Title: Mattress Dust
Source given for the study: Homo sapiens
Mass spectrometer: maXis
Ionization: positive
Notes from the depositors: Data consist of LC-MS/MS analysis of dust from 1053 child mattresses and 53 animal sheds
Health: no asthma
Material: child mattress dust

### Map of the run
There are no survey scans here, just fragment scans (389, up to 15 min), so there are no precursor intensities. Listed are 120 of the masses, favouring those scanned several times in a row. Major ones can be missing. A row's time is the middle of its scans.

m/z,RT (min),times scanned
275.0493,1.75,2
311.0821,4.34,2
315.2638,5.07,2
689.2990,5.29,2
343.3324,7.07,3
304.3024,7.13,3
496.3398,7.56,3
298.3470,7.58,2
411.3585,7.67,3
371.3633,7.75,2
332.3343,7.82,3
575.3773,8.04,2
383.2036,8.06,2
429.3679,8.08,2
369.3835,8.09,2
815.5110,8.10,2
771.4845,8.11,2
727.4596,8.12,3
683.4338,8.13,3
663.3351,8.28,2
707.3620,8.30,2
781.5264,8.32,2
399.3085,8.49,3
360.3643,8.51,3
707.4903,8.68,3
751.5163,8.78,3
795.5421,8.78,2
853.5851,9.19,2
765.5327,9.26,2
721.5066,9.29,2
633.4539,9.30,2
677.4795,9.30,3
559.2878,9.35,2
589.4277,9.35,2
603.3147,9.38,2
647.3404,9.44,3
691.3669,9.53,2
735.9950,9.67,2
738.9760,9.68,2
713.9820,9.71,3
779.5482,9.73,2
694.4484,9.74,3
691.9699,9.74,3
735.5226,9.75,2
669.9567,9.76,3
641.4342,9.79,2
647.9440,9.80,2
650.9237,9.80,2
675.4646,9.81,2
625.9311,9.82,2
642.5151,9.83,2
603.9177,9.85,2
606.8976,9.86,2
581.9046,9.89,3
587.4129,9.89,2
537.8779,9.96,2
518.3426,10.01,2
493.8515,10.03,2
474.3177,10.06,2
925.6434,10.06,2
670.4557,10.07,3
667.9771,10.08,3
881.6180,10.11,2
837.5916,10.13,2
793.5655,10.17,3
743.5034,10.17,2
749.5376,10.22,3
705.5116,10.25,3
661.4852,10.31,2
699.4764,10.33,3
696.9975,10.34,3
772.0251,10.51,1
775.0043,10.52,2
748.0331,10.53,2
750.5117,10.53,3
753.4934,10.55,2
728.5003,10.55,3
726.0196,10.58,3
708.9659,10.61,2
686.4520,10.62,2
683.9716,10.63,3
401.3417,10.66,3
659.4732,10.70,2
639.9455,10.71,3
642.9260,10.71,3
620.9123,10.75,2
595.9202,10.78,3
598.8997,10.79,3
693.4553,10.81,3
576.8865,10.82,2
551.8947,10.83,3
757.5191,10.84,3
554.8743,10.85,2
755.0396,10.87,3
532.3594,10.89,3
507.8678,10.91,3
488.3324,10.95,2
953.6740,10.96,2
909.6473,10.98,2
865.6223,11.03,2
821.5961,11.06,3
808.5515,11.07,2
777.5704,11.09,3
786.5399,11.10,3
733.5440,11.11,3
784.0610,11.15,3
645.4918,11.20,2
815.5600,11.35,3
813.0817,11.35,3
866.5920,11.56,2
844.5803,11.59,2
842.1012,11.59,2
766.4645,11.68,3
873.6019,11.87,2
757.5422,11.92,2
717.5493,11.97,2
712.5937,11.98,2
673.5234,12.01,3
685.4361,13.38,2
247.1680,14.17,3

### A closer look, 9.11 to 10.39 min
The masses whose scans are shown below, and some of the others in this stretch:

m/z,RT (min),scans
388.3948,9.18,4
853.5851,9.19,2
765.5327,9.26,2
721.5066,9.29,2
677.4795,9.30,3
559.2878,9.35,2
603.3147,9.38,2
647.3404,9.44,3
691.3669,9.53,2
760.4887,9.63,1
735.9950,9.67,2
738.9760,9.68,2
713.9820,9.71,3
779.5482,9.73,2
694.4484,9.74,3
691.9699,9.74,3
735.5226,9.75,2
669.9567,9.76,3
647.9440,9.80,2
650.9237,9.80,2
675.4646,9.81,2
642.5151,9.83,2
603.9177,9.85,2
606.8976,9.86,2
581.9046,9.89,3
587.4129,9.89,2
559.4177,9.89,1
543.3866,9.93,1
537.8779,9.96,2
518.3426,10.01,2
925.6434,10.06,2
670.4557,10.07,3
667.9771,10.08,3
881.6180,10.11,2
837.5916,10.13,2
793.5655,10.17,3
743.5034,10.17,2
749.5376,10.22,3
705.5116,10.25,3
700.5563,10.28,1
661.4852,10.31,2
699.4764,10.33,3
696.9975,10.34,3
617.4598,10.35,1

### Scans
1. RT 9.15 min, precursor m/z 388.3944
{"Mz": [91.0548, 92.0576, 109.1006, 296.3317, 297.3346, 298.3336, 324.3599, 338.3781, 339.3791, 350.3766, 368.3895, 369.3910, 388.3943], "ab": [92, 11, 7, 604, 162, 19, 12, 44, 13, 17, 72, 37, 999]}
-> N-Benzyldimethylstearyl ammonium, CCCCCCCCCCCCCCCCCC[N+](C)(C)Cc1ccccc1 or a close isomer (C27H50N, [M]+). Class: Benzene and substituted derivatives.
Assigned peaks: 91.0548: C7H7+; 296.3317: C20H42N+ (C7H8 lost); 338.3781: C23H48N+ (C4H2 lost); 388.3943: C27H50N+ (precursor)

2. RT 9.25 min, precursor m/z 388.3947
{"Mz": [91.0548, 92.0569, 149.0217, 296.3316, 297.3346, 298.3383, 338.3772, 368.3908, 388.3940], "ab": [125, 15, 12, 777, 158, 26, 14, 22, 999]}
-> N-Benzyldimethylstearyl ammonium, CCCCCCCCCCCCCCCCCC[N+](C)(C)Cc1ccccc1 or a close isomer (C27H50N, [M]+). Class: Benzene and substituted derivatives.
Assigned peaks: 91.0548: C7H7+; 296.3316: C20H42N+ (C7H8 lost); 388.3940: C27H50N+ (precursor)

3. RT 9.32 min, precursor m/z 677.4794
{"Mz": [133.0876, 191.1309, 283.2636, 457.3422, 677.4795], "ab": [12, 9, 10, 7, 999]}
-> Tentatively CCCCCCCCCCCCCCOCCOCCOCCOCCOCCOCCOCCOCCOCCOCCO or a related isomer (C34H70O11, [M+Na]+). This ion alone may not settle the call.
Assigned peaks: 283.2636: C18H35O2+; 677.4795: C34H70NaO11+ (precursor)

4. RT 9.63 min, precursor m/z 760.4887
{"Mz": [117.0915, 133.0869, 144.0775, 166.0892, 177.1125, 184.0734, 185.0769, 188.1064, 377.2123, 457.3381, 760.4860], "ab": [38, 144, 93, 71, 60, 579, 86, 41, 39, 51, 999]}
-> Best ion formula, uncertain: C43H71NO8P+.
Assigned peaks: 117.0915: C6H13O2+; 188.1064: C12H14NO+; 760.4860: C43H71NO8P+ (precursor)

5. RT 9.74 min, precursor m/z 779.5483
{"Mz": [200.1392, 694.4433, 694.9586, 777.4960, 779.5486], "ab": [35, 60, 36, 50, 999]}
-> Tentatively CCCCCCCCCCCCCCCOCCOCCOCCOCCOCCOCCOCCOCCOCCOCCOCCOCCO or a related isomer (C39H80O13, [M+Na]+). Class: Organooxygen compounds. This ion alone may not settle the call.

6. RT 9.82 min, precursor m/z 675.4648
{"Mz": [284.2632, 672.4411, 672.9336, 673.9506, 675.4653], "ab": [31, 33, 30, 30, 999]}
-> The ion is C34H68NaO11+. This ion alone may not settle the call.

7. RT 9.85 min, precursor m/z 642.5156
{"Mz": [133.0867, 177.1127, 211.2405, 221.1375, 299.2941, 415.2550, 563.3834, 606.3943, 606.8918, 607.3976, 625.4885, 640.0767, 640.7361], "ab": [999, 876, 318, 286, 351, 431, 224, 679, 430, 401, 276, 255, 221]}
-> Likely formula C33H68O10 ([M+NH4]+, ion C33H72NO10+). Class: Organooxygen compounds.
Assigned peaks: 211.2405: C15H31+; 221.1375: C10H21O5+; 299.2941: C19H39O2+; 415.2550: C18H39O10+; 625.4885: C33H69O10+ (NH3 lost)

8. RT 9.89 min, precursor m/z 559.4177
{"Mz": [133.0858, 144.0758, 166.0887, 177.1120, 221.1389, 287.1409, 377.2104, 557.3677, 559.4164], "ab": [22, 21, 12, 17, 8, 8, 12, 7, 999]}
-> Likely formula C29H60O8 ([M+Na]+, ion C29H60NaO8+). Class: Organooxygen compounds.
Candidates for C29H60O8 [M+Na]+, with the chance of each: 36% CCCCCCCCCCCCCOCCOCCOCCOCCOCCOCCOCCOCC; 15% CCCCCCCCCCCCCCCOCCOCCOCCOCCOCCOCCOCCO; 4% CCCCCCCCCCCCOCCOCCOCCOCCOCCCCCOCCOCCO; 45% other
Assigned peaks: 377.2104: C16H34NaO8+; 559.4164: C29H60NaO8+ (precursor)

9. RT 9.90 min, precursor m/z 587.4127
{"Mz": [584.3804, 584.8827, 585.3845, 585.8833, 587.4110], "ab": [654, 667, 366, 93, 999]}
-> The ion is C30H60NaO9+. This ion alone may not settle the call. Much of the strong signal is not assigned to this ion.

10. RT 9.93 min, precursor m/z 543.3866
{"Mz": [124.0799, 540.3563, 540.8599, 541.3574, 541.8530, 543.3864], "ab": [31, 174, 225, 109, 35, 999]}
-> The ion is C28H56NaO8+. This ion alone may not settle the call.

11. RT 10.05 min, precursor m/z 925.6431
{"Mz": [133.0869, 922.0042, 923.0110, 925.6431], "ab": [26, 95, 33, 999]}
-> Best ion formula, uncertain: C46H94NaO16+. This ion alone may not settle the call.

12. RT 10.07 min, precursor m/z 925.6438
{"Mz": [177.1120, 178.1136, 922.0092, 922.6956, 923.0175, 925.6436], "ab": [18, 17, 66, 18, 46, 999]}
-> Best ion formula, uncertain: C46H94NaO16+. This ion alone may not settle the call.

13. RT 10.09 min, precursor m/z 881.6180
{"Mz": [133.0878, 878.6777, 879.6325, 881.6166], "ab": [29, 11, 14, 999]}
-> The ion is C44H90NaO15+. This ion alone may not settle the call.

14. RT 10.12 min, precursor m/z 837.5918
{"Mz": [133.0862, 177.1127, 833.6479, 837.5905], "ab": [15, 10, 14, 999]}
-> Likely formula C42H86O14 ([M+Na]+, ion C42H86NaO14+). This ion alone may not settle the call.

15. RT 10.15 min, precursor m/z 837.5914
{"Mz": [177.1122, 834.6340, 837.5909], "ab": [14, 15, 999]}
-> Best ion formula, uncertain: C42H86NaO14+. This ion alone may not settle the call.

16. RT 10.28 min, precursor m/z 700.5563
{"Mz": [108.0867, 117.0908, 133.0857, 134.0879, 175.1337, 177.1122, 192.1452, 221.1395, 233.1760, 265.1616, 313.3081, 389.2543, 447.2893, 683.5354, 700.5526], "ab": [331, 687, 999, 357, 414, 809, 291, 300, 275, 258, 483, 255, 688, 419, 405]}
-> Likely formula C36H74O11 ([M+NH4]+, ion C36H78NO11+).
Candidates for C36H74O11 [M+NH4]+, with the chance of each: 48% CCCCCCCCCCCCCCCCOCCOCCOCCOCCOCCOCCOCCOCCOCCOCCO; 3% CCCCCCCCOCCOCCOCCOCCOCCOCCOCCOCCOCCOCCOCCCCCCCC; 49% other
Assigned peaks: 117.0908: C6H13O2+; 175.1337: C9H19O3+; 221.1395: C10H21O5+; 233.1760: C12H25O4+; 313.3081: C20H41O2+; 683.5354: C36H75O11+ (NH3 lost); 700.5526: C36H78NO11+ (precursor)

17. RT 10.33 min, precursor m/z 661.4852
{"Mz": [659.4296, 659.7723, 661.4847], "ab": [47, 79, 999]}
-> The ion is C34H70NaO10+. This ion alone may not settle the call.

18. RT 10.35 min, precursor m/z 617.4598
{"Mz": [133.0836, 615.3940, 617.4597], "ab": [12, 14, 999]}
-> The ion is C32H66NaO9+. This ion alone may not settle the call.

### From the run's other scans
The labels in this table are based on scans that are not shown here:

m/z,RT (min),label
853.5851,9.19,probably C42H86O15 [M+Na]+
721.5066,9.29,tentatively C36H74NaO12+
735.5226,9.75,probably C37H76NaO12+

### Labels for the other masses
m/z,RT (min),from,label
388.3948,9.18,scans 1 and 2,"N-Benzyldimethylstearyl ammonium or an isomer, C27H50N [M]+, usually a lab contaminant"
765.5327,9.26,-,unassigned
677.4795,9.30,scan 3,"tentatively CCCCCCCCCCCCCCOCCOCCOCCOCCOCCOCCOCCOCCOCCOCCO or an isomer, C34H70O11 [M+Na]+, usually a lab contaminant"
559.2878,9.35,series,"likely a PEG-type polymer or detergent, one of a series 44.026 Da apart in neutral mass"
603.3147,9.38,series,"likely a PEG-type polymer or detergent, one of a series 44.026 Da apart in neutral mass"
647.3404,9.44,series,"likely a PEG-type polymer or detergent, one of a series 44.026 Da apart in neutral mass"
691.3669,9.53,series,"likely a PEG-type polymer or detergent, one of a series 44.026 Da apart in neutral mass"
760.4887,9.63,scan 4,tentatively C43H71NO8P+
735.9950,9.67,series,"likely a PEG-type polymer or detergent, one of a series 44.026 Da apart in neutral mass"
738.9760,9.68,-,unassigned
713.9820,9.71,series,"likely a PEG-type polymer or detergent, one of a series 44.026 Da apart in neutral mass"
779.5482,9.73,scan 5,"tentatively CCCCCCCCCCCCCCCOCCOCCOCCOCCOCCOCCOCCOCCOCCOCCOCCOCCO or an isomer, C39H80O13 [M+Na]+, usually a lab contaminant"
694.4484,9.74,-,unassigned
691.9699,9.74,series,"likely a PEG-type polymer or detergent, one of a series 44.026 Da apart in neutral mass"
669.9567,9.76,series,"likely a PEG-type polymer or detergent, one of a series 44.026 Da apart in neutral mass"
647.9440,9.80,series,"likely a PEG-type polymer or detergent, one of a series 44.026 Da apart in neutral mass"
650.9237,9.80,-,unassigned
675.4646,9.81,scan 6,"probably C34H68NaO11+, in a PEG-type series, so probably a contaminant"
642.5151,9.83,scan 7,probably C33H68O10 [M+NH4]+
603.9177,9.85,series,"likely a PEG-type polymer or detergent, one of a series 44.026 Da apart in neutral mass"
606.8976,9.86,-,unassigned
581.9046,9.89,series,"likely a PEG-type polymer or detergent, one of a series 44.026 Da apart in neutral mass"
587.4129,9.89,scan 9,"probably C30H60NaO9+ (the spectrum may be mixed), in a PEG-type series, so probably a contaminant"
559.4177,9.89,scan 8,probably C29H60O8 [M+Na]+
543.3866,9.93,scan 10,"probably C28H56NaO8+, in a PEG-type series, so probably a contaminant"
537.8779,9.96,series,"likely a PEG-type polymer or detergent, one of a series 44.026 Da apart in neutral mass"
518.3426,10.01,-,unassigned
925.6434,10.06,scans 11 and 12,"tentatively C46H94NaO16+, in a PEG-type series, so probably a contaminant"
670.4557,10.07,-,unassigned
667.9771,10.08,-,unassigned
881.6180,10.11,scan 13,"probably C44H90NaO15+, in a PEG-type series, so probably a contaminant"
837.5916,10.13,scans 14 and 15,"probably C42H86O14 [M+Na]+, in a PEG-type series, so probably a contaminant"
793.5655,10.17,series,"likely a PEG-type polymer or detergent, one of a series 44.026 Da apart in neutral mass"
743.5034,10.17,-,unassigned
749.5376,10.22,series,"likely a PEG-type polymer or detergent, one of a series 44.026 Da apart in neutral mass"
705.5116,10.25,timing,probably [M+Na]+ of the molecule that gives 700.5563 (C36H74O11)
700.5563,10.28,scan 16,probably C36H74O11 [M+NH4]+
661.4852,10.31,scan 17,"probably C34H70NaO10+, in a PEG-type series, so probably a contaminant"
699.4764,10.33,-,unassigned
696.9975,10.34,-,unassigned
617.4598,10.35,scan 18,"probably C32H66NaO9+, in a PEG-type series, so probably a contaminant"

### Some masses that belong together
- At 10.28 min, 2 masses probably come from one molecule, C36H74O11: 700.5563 [M+NH4]+ and 705.5116 [M+Na]+.